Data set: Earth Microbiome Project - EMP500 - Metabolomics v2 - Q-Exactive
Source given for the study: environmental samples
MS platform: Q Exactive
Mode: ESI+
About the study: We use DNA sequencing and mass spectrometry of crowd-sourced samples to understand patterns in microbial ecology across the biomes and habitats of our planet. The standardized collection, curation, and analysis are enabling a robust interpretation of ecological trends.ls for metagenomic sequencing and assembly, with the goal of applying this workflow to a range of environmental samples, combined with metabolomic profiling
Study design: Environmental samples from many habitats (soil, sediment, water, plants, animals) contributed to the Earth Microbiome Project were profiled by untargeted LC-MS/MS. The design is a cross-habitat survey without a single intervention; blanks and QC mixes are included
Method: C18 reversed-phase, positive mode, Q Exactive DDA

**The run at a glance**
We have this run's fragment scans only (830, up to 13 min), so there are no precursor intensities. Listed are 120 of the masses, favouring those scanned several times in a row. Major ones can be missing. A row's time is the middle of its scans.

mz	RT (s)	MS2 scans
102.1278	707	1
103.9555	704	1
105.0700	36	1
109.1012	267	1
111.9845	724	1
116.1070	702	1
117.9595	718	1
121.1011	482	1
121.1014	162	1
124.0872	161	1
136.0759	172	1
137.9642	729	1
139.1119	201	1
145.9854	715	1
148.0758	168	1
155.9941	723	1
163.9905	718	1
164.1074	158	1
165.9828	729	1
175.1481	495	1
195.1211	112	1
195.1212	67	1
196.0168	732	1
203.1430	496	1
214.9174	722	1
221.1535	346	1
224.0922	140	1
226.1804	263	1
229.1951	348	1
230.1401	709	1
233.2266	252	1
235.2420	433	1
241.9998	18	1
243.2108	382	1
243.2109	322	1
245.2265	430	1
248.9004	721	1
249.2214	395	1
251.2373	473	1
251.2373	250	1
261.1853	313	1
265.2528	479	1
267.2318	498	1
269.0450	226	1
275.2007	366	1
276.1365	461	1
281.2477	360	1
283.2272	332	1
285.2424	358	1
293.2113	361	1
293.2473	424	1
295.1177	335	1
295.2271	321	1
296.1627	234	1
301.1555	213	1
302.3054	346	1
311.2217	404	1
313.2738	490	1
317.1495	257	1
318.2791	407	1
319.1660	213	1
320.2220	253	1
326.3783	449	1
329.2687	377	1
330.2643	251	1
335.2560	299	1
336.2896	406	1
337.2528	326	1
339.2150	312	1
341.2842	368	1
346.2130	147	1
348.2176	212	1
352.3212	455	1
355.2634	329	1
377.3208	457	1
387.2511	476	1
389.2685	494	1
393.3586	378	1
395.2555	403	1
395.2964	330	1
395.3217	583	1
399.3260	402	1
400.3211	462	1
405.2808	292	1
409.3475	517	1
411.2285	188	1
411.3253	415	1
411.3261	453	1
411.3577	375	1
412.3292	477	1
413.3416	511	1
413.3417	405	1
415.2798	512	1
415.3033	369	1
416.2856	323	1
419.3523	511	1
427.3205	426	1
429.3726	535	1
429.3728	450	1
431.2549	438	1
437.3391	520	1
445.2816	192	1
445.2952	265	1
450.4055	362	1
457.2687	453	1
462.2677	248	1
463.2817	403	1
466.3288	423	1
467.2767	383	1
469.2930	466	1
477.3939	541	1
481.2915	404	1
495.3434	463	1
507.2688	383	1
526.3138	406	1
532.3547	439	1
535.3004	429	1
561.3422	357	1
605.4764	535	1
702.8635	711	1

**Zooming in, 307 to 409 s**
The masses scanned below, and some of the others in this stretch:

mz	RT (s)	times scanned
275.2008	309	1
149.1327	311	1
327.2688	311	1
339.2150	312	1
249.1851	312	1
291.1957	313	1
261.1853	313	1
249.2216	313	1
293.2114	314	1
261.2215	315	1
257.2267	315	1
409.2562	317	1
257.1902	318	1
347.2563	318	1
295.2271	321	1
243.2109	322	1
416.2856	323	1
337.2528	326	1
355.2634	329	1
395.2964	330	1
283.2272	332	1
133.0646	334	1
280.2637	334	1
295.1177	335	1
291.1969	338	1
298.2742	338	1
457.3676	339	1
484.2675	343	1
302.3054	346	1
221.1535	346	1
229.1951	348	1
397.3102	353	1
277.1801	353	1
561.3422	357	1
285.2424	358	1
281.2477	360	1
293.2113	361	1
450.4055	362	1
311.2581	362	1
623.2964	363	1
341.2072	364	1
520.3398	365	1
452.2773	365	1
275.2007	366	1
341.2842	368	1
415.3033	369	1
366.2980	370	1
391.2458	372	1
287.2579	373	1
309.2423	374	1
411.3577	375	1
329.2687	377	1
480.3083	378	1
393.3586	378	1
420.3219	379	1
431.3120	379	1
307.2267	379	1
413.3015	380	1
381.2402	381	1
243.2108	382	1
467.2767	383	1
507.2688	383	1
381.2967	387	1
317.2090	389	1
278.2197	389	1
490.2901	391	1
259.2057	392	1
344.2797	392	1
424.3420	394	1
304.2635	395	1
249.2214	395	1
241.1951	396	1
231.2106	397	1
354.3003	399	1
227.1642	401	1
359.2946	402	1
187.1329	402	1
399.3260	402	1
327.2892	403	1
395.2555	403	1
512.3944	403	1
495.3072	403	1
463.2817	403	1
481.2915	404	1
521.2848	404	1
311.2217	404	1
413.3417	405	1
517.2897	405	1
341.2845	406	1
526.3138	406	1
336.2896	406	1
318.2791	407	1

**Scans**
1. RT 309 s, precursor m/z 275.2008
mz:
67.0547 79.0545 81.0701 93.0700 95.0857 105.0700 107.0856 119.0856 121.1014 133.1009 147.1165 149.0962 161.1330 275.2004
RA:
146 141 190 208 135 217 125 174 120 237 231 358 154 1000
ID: Ion formula C18H27O2+; adduct and structure open. (p = 1.00). Likely class: Fatty Acyls.
Peak assignments: 275.2004 C18H27O2+ (precursor); 161.1330 C12H17+; 149.0962 C10H13O+; 147.1165 C11H15+; 133.1009 C10H13+; 119.0856 C9H11+; 107.0856 C8H11+; 105.0700 C8H9+; 95.0857 C7H11+; 93.0700 C7H9+; 81.0701 C6H9+; 79.0545 C6H7+; 67.0547 C5H7+

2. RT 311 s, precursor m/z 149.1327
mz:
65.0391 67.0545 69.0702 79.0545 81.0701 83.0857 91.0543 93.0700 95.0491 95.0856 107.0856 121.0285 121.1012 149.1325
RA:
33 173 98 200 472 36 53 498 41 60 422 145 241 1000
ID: Ion formula C11H17+; adduct and structure open. (p = 1.00).
Peak assignments: 149.1325 C11H17+ (precursor); 107.0856 C8H11+ (loss of C3H6); 95.0856 C7H11+ (loss of C4H6); 93.0700 C7H9+ (loss of C4H8); 91.0543 C7H7+ (loss of C4H10); 83.0857 C6H11+ (loss of C5H6); 81.0701 C6H9+ (loss of C5H8); 79.0545 C6H7+ (loss of C5H10); 69.0702 C5H9+ (loss of C6H8); 67.0545 C5H7+ (loss of C6H10); 65.0391 C5H5+ (loss of C6H12)

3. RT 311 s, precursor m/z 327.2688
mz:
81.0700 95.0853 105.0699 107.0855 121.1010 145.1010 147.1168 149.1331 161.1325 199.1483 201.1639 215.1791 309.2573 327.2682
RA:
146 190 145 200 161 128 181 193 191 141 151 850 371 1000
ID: Formula only (level 4): ion C23H35O+; adduct uncertain.
Peak assignments: 327.2682 C23H35O+ (precursor); 309.2573 C23H33+ (loss of H2O); 215.1791 C16H23+; 201.1639 C15H21+; 199.1483 C15H19+; 161.1325 C12H17+; 149.1331 C11H17+; 147.1168 C11H15+; 145.1010 C11H13+; 107.0855 C8H11+; 105.0699 C8H9+; 95.0853 C7H11+; 81.0700 C6H9+

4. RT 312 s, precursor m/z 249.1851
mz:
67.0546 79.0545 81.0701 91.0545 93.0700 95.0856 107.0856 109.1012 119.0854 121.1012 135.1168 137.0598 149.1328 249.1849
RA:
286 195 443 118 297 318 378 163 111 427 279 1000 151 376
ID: Ion formula C16H25O2+; adduct and structure open. (p = 0.99).
Peak assignments: 249.1849 C16H25O2+ (precursor); 149.1328 C11H17+; 137.0598 C8H9O2+; 135.1168 C10H15+; 119.0854 C9H11+; 109.1012 C8H13+; 107.0856 C8H11+; 95.0856 C7H11+; 93.0700 C7H9+; 91.0545 C7H7+; 81.0701 C6H9+; 79.0545 C6H7+; 67.0546 C5H7+

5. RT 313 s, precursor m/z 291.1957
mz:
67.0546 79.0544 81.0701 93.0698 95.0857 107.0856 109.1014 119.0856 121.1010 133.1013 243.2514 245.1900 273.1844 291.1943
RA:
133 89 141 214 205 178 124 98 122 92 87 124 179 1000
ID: Ion formula C18H27O3+; adduct and structure open. (p = 1.00).
Peak assignments: 291.1943 C18H27O3+ (precursor); 273.1844 C18H25O2+ (loss of H2O); 245.1900 C17H25O+ (loss of CH2O2); 133.1013 C10H13+; 119.0856 C9H11+; 109.1014 C8H13+; 107.0856 C8H11+; 95.0857 C7H11+; 93.0698 C7H9+; 81.0701 C6H9+; 79.0544 C6H7+; 67.0546 C5H7+

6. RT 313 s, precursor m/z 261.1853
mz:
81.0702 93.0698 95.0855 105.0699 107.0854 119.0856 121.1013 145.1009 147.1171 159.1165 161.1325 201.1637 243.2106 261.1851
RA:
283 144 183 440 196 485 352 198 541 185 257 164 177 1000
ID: Ion formula C17H25O2+; adduct and structure open. (p = 1.00).
Peak assignments: 261.1851 C17H25O2+ (precursor); 201.1637 C15H21+ (loss of C2H4O2); 161.1325 C12H17+; 159.1165 C12H15+; 147.1171 C11H15+; 145.1009 C11H13+; 119.0856 C9H11+; 107.0854 C8H11+; 105.0699 C8H9+; 95.0855 C7H11+; 93.0698 C7H9+; 81.0702 C6H9+

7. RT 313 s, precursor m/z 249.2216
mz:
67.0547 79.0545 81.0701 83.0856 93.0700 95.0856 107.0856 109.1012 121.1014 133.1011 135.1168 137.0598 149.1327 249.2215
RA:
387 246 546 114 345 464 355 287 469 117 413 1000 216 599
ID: Ion formula C17H29O+; adduct and structure open. (p = 1.00).
Peak assignments: 249.2215 C17H29O+ (precursor); 149.1327 C11H17+; 135.1168 C10H15+; 133.1011 C10H13+; 109.1012 C8H13+; 107.0856 C8H11+; 95.0856 C7H11+; 93.0700 C7H9+; 83.0856 C6H11+; 81.0701 C6H9+; 79.0545 C6H7+; 67.0547 C5H7+

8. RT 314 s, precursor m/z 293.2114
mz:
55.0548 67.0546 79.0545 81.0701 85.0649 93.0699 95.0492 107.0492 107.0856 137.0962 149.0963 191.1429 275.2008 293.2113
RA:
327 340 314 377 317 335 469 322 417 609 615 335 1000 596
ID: Ion formula C18H29O3+; adduct and structure open. (p = 1.00).
Peak assignments: 293.2113 C18H29O3+ (precursor); 275.2008 C18H27O2+ (loss of H2O); 191.1429 C13H19O+; 149.0963 C10H13O+; 137.0962 C9H13O+; 107.0856 C8H11+; 107.0492 C7H7O+; 95.0492 C6H7O+; 93.0699 C7H9+; 85.0649 C5H9O+; 81.0701 C6H9+; 79.0545 C6H7+; 67.0546 C5H7+; 55.0548 C4H7+

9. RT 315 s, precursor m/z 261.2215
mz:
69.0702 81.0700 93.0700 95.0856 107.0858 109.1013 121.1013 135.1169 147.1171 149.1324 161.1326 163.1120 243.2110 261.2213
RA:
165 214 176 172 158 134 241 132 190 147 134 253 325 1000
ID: Ion formula C18H29O+; adduct and structure open. (p = 1.00).
Peak assignments: 261.2213 C18H29O+ (precursor); 243.2110 C18H27+ (loss of H2O); 163.1120 C11H15O+ (loss of C7H14); 161.1326 C12H17+; 149.1324 C11H17+; 147.1171 C11H15+; 135.1169 C10H15+; 109.1013 C8H13+; 107.0858 C8H11+; 95.0856 C7H11+; 93.0700 C7H9+; 81.0700 C6H9+; 69.0702 C5H9+

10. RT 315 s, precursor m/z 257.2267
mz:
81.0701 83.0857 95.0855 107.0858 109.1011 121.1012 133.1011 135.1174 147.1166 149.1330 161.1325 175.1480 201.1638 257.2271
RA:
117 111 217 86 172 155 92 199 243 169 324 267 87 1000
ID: Ion formula C19H29+; adduct and structure open. (p = 1.00). Likely class: Steroids and steroid derivatives.
Possible structures (probability): Androstane-3,17-diol, CC12CCC3C(CCC4CC(O)CCC43C)C1CCC2O as [M+H-2H2O]+ 0.12; CC12CCCC1C1CC=C3CC(O)CCC3(C)C1CC2 as [M+H-H2O]+ 0.09; CC12CCCC=C1CCC1C2CCC2(C)C(O)CCC12 as [M+H-H2O]+ 0.09; not listed 0.70
Peak assignments: 257.2271 C19H29+ (precursor); 201.1638 C15H21+ (loss of C4H8); 175.1480 C13H19+ (loss of C6H10); 161.1325 C12H17+ (loss of C7H12); 149.1330 C11H17+; 147.1166 C11H15+; 135.1174 C10H15+; 133.1011 C10H13+; 109.1011 C8H13+; 107.0858 C8H11+; 95.0855 C7H11+; 83.0857 C6H11+; 81.0701 C6H9+

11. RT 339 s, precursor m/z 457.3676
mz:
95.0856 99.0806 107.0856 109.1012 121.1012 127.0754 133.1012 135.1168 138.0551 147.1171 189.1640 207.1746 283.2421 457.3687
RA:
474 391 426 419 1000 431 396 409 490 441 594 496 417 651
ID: Level 3: related to the [M+H-H2O]+ ion of Panaxadiol, CC1(C)CCCC(C)(C2CCC3(C)C2C(O)CC2C4(C)CCC(O)C(C)(C)C4CCC23C)O1, with +O -H2 (+13.9793 Da). 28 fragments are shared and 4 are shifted. Ion formula C30H49O3+. The formula is firmer than the structure.
Peak assignments: 457.3687 C30H49O3+ (precursor); 207.1746 C14H23O+; 189.1640 C14H21+; 147.1171 C11H15+; 135.1168 C10H15+; 133.1012 C10H13+; 109.1012 C8H13+; 107.0856 C8H11+; 99.0806 C6H11O+; 95.0856 C7H11+

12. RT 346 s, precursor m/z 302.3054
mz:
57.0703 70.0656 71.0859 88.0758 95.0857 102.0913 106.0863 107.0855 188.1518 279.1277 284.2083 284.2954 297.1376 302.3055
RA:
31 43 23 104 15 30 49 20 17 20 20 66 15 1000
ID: Ion formula C18H40NO2+; adduct and structure open. (p = 1.00).
Peak assignments: 302.3055 C18H40NO2+ (precursor); 284.2954 C18H38NO+ (loss of H2O); 107.0855 C8H11+; 95.0857 C7H11+; 71.0859 C5H11+; 57.0703 C4H9+

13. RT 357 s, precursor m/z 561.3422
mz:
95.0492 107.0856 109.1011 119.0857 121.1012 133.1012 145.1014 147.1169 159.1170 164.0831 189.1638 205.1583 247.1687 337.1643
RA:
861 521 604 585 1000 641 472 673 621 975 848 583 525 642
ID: Ion formula C32H49O8+; adduct and structure open. (p = 1.00).
Possible structures (probability): Cochlioquinol iii, CCC(C)C(O)C(C)C1=C(CC(C)=O)C(=O)C2=C(OC3(C)CCC4OC(C(C)(C)O)CCC4(C)C3C2O)C1(O)OC as [M+H-H2O]+ 0.08; CC(=O)OC1CC2C3(C)CCC(OC(=O)CC(=O)O)C(C)(C)C3CCC2(C)C2(C)CCC(C3(C)CCC(=O)O3)C12 as [M+H]+ 0.03; not listed 0.89
Peak assignments: 337.1643 C18H25O6+; 247.1687 C16H23O2+; 205.1583 C14H21O+; 189.1638 C14H21+; 164.0831 C10H12O2+•; 159.1170 C12H15+; 147.1169 C11H15+; 145.1014 C11H13+; 133.1012 C10H13+; 119.0857 C9H11+; 109.1011 C8H13+; 107.0856 C8H11+; 95.0492 C6H7O+

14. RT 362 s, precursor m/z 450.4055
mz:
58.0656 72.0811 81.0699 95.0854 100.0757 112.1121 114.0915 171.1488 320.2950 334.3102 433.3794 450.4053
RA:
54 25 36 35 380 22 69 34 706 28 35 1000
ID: Likely formula C27H51N3O2 ([M+H]+, ion C27H52N3O2+). (p = 0.97).
Peak assignments: 450.4053 C27H52N3O2+ (precursor); 433.3794 C27H49N2O2+ (loss of NH3); 334.3102 C22H40NO+; 320.2950 C21H38NO+; 171.1488 C9H19N2O+; 114.0915 C6H12NO+; 100.0757 C5H10NO+; 95.0854 C7H11+; 81.0699 C6H9+; 58.0656 C3H8N+

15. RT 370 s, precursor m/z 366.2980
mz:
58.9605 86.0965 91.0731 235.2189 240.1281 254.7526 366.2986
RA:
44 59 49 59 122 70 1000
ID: Ion formula probably C20H41NNaO3+. This ion alone may not settle the call.

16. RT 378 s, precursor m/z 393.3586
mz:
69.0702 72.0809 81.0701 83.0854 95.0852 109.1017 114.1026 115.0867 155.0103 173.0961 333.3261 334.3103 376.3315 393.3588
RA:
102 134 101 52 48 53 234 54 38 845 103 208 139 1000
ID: Likely formula C23H44N4O ([M+H]+, ion C23H45N4O+). (p = 0.71).
Peak assignments: 393.3588 C23H45N4O+ (precursor); 376.3315 C23H42N3O+ (loss of NH3); 334.3103 C22H40NO+ (loss of CH5N3); 333.3261 C22H41N2+ (loss of CH4N2O); 173.0961 C12H13O+; 115.0867 C5H11N2O+; 114.1026 C5H12N3+; 109.1017 C8H13+; 95.0852 C7H11+; 83.0854 C6H11+; 81.0701 C6H9+; 72.0809 C4H10N+; 69.0702 C5H9+

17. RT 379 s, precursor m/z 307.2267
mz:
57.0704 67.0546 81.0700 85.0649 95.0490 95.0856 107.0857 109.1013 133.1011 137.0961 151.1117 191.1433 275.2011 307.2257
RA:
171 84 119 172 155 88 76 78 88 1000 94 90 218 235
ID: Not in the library, but it fragments like FA 18:4 ethyl ester offset by +1.9793 = +O -CH2. (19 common, 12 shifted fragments) Formula C19H30O3, [M+H]+. The link is tentative.
Peak assignments: 307.2257 C19H31O3+ (precursor); 151.1117 C10H15O+; 137.0961 C9H13O+; 133.1011 C10H13+; 109.1013 C8H13+; 107.0857 C8H11+; 95.0856 C7H11+; 95.0490 C6H7O+; 85.0649 C5H9O+; 81.0700 C6H9+; 67.0546 C5H7+; 57.0704 C4H9+

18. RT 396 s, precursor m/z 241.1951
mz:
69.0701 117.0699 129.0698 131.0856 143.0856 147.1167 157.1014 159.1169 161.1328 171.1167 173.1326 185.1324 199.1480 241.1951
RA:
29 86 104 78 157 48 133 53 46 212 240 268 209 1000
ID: Ion formula C18H25+; adduct and structure open. (p = 0.99).
Peak assignments: 241.1951 C18H25+ (precursor); 199.1480 C15H19+ (loss of C3H6); 185.1324 C14H17+ (loss of C4H8); 173.1326 C13H17+ (loss of C5H8); 171.1167 C13H15+ (loss of C5H10); 161.1328 C12H17+ (loss of C6H8); 159.1169 C12H15+ (loss of C6H10); 157.1014 C12H13+ (loss of C6H12); 147.1167 C11H15+ (loss of C7H10); 143.0856 C11H11+ (loss of C7H14); 131.0856 C10H11+; 129.0698 C10H9+; 117.0699 C9H9+; 69.0701 C5H9+

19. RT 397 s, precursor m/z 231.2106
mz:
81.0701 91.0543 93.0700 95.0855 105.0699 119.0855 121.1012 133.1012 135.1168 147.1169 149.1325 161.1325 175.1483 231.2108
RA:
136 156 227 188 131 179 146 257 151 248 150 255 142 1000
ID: Ion formula C17H27+; adduct and structure open. (p = 1.00).
Peak assignments: 231.2108 C17H27+ (precursor); 175.1483 C13H19+ (loss of C4H8); 161.1325 C12H17+ (loss of C5H10); 149.1325 C11H17+ (loss of C6H10); 147.1169 C11H15+ (loss of C6H12); 135.1168 C10H15+ (loss of C7H12); 133.1012 C10H13+ (loss of C7H14); 119.0855 C9H11+; 105.0699 C8H9+; 95.0855 C7H11+; 93.0700 C7H9+; 91.0543 C7H7+; 81.0701 C6H9+

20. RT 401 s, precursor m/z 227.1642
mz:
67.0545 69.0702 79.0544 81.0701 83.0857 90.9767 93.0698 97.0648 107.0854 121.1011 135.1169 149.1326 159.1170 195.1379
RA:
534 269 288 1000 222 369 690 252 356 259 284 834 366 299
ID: Likely formula C13H22O3 ([M+H]+, ion C13H23O3+). (p = 0.91).
Peak assignments: 195.1379 C12H19O2+ (loss of CH4O); 159.1170 C12H15+; 149.1326 C11H17+ (loss of C2H6O3); 135.1169 C10H15+ (loss of C3H8O3); 107.0854 C8H11+; 97.0648 C6H9O+; 93.0698 C7H9+; 83.0857 C6H11+; 81.0701 C6H9+; 79.0544 C6H7+; 69.0702 C5H9+; 67.0545 C5H7+

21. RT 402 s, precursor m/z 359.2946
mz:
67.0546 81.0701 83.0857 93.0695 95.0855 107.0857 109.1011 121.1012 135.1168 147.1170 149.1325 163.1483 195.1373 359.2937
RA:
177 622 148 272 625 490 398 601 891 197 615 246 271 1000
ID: Putatively Lithocholic acid (C24H40O3, [M+H-H2O]+): CC(CCC(=O)O)C1CCC2C3CCC4CC(O)CCC4(C)C3CCC12C. Belongs to Lipids and lipid-like molecules > Steroids and steroid derivatives.
Peak assignments: 359.2937 C24H39O2+ (precursor); 195.1373 C12H19O2+; 163.1483 C12H19+; 149.1325 C11H17+; 147.1170 C11H15+; 135.1168 C10H15+; 109.1011 C8H13+; 107.0857 C8H11+; 95.0855 C7H11+; 93.0695 C7H9+; 83.0857 C6H11+; 81.0701 C6H9+; 67.0546 C5H7+

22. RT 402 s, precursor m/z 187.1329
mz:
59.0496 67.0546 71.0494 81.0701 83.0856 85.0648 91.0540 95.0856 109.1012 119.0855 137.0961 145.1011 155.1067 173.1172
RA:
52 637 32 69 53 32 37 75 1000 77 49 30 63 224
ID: Ion formula C10H19O3+; adduct and structure open. (p = 1.00).
Peak assignments: 173.1172 C9H17O3+ (loss of CH2); 155.1067 C9H15O2+ (loss of CH4O); 137.0961 C9H13O+; 119.0855 C9H11+; 109.1012 C8H13+ (loss of C2H6O3); 95.0856 C7H11+ (loss of C3H8O3); 83.0856 C6H11+; 81.0701 C6H9+; 67.0546 C5H7+; 59.0496 C3H7O+

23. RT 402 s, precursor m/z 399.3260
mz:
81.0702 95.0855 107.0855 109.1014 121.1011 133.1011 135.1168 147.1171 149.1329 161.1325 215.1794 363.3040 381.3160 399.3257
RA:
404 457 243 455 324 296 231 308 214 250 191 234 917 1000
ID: Ion formula C27H43O2+; adduct and structure open. (p = 1.00). Likely class: Steroids and steroid derivatives.
Peak assignments: 399.3257 C27H43O2+ (precursor); 381.3160 C27H41O+ (loss of H2O); 363.3040 C27H39+ (loss of 2 H2O); 215.1794 C16H23+; 161.1325 C12H17+; 149.1329 C11H17+; 147.1171 C11H15+; 135.1168 C10H15+; 133.1011 C10H13+; 109.1014 C8H13+; 107.0855 C8H11+; 95.0855 C7H11+; 81.0702 C6H9+

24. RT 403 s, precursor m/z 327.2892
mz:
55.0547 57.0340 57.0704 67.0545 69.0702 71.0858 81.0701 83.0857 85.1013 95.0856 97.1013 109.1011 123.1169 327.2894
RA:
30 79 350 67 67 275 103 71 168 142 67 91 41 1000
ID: Ion formula C20H39O3+; adduct and structure open. (p = 1.00). Likely class: Glycerolipids.
Peak assignments: 327.2894 C20H39O3+ (precursor); 123.1169 C9H15+; 109.1011 C8H13+; 97.1013 C7H13+; 95.0856 C7H11+; 85.1013 C6H13+; 83.0857 C6H11+; 81.0701 C6H9+; 71.0858 C5H11+; 69.0702 C5H9+; 67.0545 C5H7+; 57.0704 C4H9+; 57.0340 C3H5O+; 55.0547 C4H7+

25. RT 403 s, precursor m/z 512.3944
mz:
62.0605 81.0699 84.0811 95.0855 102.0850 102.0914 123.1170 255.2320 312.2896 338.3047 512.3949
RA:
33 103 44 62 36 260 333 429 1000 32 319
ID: Ion formula probably C29H54NO6+. (p = 0.77).
Peak assignments: 512.3949 C29H54NO6+ (precursor); 312.2896 C19H38NO2+; 255.2320 C16H31O2+; 123.1170 C9H15+; 102.0914 C5H12NO+; 95.0855 C7H11+; 84.0811 C5H10N+; 81.0699 C6H9+

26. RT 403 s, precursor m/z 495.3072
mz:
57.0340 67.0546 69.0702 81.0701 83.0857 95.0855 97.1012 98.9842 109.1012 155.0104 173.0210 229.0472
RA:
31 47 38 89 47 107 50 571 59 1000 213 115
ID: Likely formula C24H47O8P ([M+H]+, ion C24H48O8P+). (p = 0.99). Likely class: Glycerophospholipids.
Peak assignments: 229.0472 C6H14O7P+; 173.0210 C3H10O6P+; 155.0104 C3H8O5P+; 109.1012 C8H13+; 98.9842 H4O4P+; 97.1012 C7H13+; 95.0855 C7H11+; 83.0857 C6H11+; 81.0701 C6H9+; 67.0546 C5H7+

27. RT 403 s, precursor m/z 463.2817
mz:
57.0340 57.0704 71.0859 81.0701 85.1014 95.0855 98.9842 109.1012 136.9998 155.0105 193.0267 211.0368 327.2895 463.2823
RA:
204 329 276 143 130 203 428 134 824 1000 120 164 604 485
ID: Candidate ion formulas, none certain: C23H44O7P+ 0.78. If right, neutral C23H43O7P, [M+H]+. Under C23H44O7P+: fragment formulas: 327.2895 C20H39O3+, 211.0368 C6H12O6P+, 193.0267 C6H10O5P+, 155.0105 C3H8O5P+, 136.9998 C3H6O4P+, 109.1012 C8H13+, 98.9842 H4O4P+, 95.0855 C7H11+, 85.1014 C6H13+, 81.0701 C6H9+, 71.0859 C5H11+, 57.0704 C4H9+, 57.0340 C3H5O+. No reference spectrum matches.

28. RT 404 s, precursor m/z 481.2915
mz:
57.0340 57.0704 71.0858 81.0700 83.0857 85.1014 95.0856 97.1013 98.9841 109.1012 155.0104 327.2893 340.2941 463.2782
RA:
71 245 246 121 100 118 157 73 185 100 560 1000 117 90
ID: Ion formula probably C23H46O8P+. (p = 0.79). Likely class: Glycerophospholipids.
Peak assignments: 327.2893 C20H39O3+; 155.0104 C3H8O5P+; 109.1012 C8H13+; 98.9841 H4O4P+; 97.1013 C7H13+; 95.0856 C7H11+; 85.1014 C6H13+; 83.0857 C6H11+; 81.0700 C6H9+; 71.0858 C5H11+; 57.0704 C4H9+; 57.0340 C3H5O+

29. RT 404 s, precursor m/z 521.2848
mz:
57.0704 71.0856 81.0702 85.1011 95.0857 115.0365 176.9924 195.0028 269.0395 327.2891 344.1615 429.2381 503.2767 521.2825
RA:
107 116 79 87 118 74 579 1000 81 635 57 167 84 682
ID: A weak lead: LPG 17:0, C23H47O9P, [M+Na]+. This ion alone may not settle the call. (p = 0.57).
Peak assignments: 521.2825 C23H47NaO9P+ (precursor); 429.2381 C20H39NaO6P+ (loss of C3H8O3); 327.2891 C20H39O3+; 195.0028 C3H9NaO6P+; 176.9924 C3H7NaO5P+; 115.0365 C3H8NaO3+; 95.0857 C7H11+; 85.1011 C6H13+; 81.0702 C6H9+; 71.0856 C5H11+; 57.0704 C4H9+

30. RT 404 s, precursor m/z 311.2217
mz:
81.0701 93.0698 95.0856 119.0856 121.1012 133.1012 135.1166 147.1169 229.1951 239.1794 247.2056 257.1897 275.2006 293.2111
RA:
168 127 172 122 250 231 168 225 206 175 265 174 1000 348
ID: Ion formula C18H31O4+; adduct and structure open. (p = 1.00). Likely class: Fatty Acyls.
Peak assignments: 293.2111 C18H29O3+ (loss of H2O); 275.2006 C18H27O2+ (loss of 2 H2O); 257.1897 C18H25O+ (loss of 3 H2O); 247.2056 C17H27O+ (loss of CH2O2 + H2O); 239.1794 C18H23+; 229.1951 C17H25+; 147.1169 C11H15+; 135.1166 C10H15+; 133.1012 C10H13+; 119.0856 C9H11+; 95.0856 C7H11+; 93.0698 C7H9+; 81.0701 C6H9+

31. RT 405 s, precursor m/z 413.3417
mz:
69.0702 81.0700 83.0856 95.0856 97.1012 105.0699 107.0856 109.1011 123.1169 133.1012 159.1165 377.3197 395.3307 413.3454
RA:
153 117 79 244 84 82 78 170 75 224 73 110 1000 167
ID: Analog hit: cholestan-6-oxo-3,5-diol (LMST01010126) | CC(C)CCCC(C)C1CCC2C3CC(=O)C4(O)CC(O)CCC4(C)C3CCC12C | [M+H-H2O]+ | delta +12.0000 | +C. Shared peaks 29, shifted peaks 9. That gives C28H45O2+. The formula is firmer than the structure.
Peak assignments: 413.3454 C28H45O2+ (precursor); 395.3307 C28H43O+ (loss of H2O); 377.3197 C28H41+ (loss of 2 H2O); 159.1165 C12H15+; 133.1012 C10H13+; 123.1169 C9H15+; 109.1011 C8H13+; 107.0856 C8H11+; 105.0699 C8H9+; 97.1012 C7H13+; 95.0856 C7H11+; 83.0856 C6H11+; 81.0700 C6H9+; 69.0702 C5H9+

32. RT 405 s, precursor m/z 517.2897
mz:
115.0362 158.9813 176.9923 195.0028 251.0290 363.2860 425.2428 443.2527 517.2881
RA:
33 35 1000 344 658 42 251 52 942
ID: Comes out with scan 26, and the two masses fit one molecule, C24H47O8P, as [M+H]+ there and [M+Na]+ here. A weak lead: LPG O-18:2, C24H47O8P, [M+Na]+. (p = 0.66).
Peak assignments: 517.2881 C24H47NaO8P+ (precursor); 443.2527 C21H41NaO6P+ (loss of C3H6O2); 425.2428 C21H39NaO5P+ (loss of C3H8O3); 363.2860 C21H40NaO3+; 251.0290 C6H13NaO7P+; 195.0028 C3H9NaO6P+; 176.9923 C3H7NaO5P+

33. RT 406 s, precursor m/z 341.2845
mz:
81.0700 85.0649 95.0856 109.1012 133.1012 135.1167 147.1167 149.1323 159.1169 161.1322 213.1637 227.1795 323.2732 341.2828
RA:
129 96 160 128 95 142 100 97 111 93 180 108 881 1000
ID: Elutes with scan 21, and the two masses fit one molecule, C24H40O3, as [M+H-H2O]+ there and [M+H-2H2O]+ here. That would make the ion C24H37O+.
Possible structures (probability): CC(CCC=O)C1CCC2C3CCC4CC(O)CCC4(C)C3=CCC12C as [M+H-H2O]+ 0.04; CC(=O)CCCC1CCC2C3CC=C4CC(O)CCC4(C)C3CCC12C as [M+H-H2O]+ 0.03; Lithocholic acid, CC(CCC(=O)O)C1CCC2C3CCC4CC(O)CCC4(C)C3CCC12C as [M+H-2H2O]+ 0.03; not listed 0.90
Peak assignments: 341.2828 C24H37O+ (precursor); 323.2732 C24H35+ (loss of H2O); 227.1795 C17H23+; 213.1637 C16H21+; 161.1322 C12H17+; 159.1169 C12H15+; 149.1323 C11H17+; 147.1167 C11H15+; 135.1167 C10H15+; 133.1012 C10H13+; 109.1012 C8H13+; 95.0856 C7H11+; 85.0649 C5H9O+; 81.0700 C6H9+

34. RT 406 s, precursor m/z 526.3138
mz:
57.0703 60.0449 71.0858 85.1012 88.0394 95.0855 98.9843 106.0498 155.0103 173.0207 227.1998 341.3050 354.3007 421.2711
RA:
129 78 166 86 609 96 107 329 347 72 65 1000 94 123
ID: A weak lead: LPS 18:0, C24H48NO9P, [M+H]+. (p = 0.70).
Peak assignments: 421.2711 C21H42O6P+; 354.3007 C21H40NO3+; 341.3050 C21H41O3+; 227.1998 C14H27O2+; 173.0207 C3H10O6P+; 155.0103 C3H8O5P+; 106.0498 C3H8NO3+; 98.9843 H4O4P+; 95.0855 C7H11+; 88.0394 C3H6NO2+; 85.1012 C6H13+; 71.0858 C5H11+; 60.0449 C2H6NO+; 57.0703 C4H9+

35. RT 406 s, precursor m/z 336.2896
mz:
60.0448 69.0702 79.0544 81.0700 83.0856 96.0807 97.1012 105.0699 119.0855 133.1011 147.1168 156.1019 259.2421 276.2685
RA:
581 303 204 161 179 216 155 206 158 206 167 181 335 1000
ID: Ion formula C21H38NO2+; adduct and structure open. (p = 1.00).
Possible structures for C21H39NO3 [M+H-H2O]+ (probability): CCCCCCCCCCCCCC1=C(C(O)C(CO)NC(C)=O)C1 0.13; not listed 0.87
Peak assignments: 276.2685 C19H34N+ (loss of C2H4O2); 259.2421 C19H31+ (loss of C2H7NO2); 156.1019 C8H14NO2+; 147.1168 C11H15+; 133.1011 C10H13+; 119.0855 C9H11+; 105.0699 C8H9+; 97.1012 C7H13+; 96.0807 C6H10N+; 83.0856 C6H11+; 81.0700 C6H9+; 79.0544 C6H7+; 69.0702 C5H9+; 60.0448 C2H6NO+

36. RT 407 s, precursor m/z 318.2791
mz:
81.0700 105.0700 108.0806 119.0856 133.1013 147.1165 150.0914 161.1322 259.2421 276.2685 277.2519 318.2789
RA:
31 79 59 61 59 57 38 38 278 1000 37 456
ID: Ion formula C21H36NO+; adduct and structure open. (p = 0.98).
Peak assignments: 318.2789 C21H36NO+ (precursor); 276.2685 C19H34N+ (loss of C2H2O); 259.2421 C19H31+ (loss of C2H5NO); 147.1165 C11H15+; 133.1013 C10H13+; 119.0856 C9H11+; 108.0806 C7H10N+; 105.0700 C8H9+

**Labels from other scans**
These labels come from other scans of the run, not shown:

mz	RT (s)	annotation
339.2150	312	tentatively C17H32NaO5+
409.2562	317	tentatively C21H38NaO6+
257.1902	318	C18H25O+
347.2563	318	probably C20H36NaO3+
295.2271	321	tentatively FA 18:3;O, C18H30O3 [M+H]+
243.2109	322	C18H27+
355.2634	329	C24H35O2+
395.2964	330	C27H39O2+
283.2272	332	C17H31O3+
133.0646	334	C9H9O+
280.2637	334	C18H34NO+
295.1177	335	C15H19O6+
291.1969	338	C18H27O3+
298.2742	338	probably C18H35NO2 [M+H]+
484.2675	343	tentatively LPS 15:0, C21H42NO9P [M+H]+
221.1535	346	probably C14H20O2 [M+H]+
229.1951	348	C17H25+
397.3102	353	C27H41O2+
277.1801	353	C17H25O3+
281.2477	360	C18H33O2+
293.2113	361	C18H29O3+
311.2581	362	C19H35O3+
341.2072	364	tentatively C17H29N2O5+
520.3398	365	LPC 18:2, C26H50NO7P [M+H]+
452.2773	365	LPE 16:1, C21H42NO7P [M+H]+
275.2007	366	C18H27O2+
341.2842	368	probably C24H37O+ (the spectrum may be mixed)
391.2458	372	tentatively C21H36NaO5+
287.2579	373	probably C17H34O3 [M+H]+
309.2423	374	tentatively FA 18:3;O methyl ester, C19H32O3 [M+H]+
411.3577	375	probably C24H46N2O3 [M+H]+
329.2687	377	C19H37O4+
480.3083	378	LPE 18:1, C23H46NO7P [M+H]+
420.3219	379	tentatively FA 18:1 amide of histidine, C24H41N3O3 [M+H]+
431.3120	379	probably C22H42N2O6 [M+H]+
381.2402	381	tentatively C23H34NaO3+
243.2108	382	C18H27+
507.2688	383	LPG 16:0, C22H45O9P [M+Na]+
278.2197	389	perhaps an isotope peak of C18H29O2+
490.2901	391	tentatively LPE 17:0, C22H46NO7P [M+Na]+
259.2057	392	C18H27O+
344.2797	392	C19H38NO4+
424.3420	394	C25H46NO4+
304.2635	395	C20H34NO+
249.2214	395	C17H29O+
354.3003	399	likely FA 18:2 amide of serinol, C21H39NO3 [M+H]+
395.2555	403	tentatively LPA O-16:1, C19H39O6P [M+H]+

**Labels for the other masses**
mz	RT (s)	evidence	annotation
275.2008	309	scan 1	C18H27O2+
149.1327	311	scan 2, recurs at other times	C11H17+ (perhaps background, or a peak's tail)
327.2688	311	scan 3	C23H35O+
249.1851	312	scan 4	C16H25O2+
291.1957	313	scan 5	C18H27O3+
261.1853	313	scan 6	C17H25O2+
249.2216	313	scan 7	C17H29O+
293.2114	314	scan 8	C18H29O3+
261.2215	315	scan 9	C18H29O+
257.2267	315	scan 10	C19H29+
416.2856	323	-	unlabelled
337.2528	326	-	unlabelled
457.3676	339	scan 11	C30H49O3+
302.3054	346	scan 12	C18H40NO2+
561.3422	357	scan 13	C32H49O8+
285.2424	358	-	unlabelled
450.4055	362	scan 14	probably C27H51N3O2 [M+H]+
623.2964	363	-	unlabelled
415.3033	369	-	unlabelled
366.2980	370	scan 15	tentatively C20H41NNaO3+
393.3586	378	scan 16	probably C23H44N4O [M+H]+
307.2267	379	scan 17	probably C19H30O3 [M+H]+
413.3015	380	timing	probably [M+H-H2O]+ of the molecule that gives 431.3120 (C22H42N2O6)
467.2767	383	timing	probably [M+H-H2O]+ of the molecule that gives 507.2688 (LPG 16:0)
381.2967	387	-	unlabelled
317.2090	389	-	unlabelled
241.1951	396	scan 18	C18H25+
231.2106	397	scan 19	C17H27+
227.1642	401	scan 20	probably C13H22O3 [M+H]+
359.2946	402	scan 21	putatively Lithocholic acid, C24H40O3 [M+H-H2O]+
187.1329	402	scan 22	C10H19O3+
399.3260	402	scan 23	C27H43O2+
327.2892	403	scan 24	C20H39O3+
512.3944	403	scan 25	tentatively C29H54NO6+
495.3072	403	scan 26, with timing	probably [M+H]+ of the molecule that gives 517.2897 (tentatively LPG O-18:2)
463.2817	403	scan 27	unlabelled
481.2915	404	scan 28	tentatively C23H46O8P+
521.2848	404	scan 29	tentatively LPG 17:0, C23H47O9P [M+Na]+
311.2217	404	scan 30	C18H31O4+
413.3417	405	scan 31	C28H45O2+
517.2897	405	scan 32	tentatively LPG O-18:2, C24H47O8P [M+Na]+
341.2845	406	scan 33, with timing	probably [M+H-2H2O]+ of the molecule that gives 359.2946 (putatively Lithocholic acid)
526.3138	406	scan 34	tentatively LPS 18:0, C24H48NO9P [M+H]+
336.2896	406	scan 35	C21H38NO2+
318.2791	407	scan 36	C21H36NO+

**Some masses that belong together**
- At 379 s, 2 masses probably come from one molecule, C22H42N2O6: 431.3120 [M+H]+ and 413.3015 [M+H-H2O]+.
- At 383 s, 2 masses probably come from one molecule, LPG 16:0 (C22H45O9P): 507.2688 [M+Na]+ and 467.2767 [M+H-H2O]+.
- At 402 s, 2 masses probably come from one molecule, putatively Lithocholic acid (C24H40O3): 359.2946 [M+H-H2O]+ and 341.2845 [M+H-2H2O]+.
- At 405 s, 2 masses probably come from one molecule, tentatively LPG O-18:2 (C24H47O8P): 517.2897 [M+Na]+ and 495.3072 [M+H]+.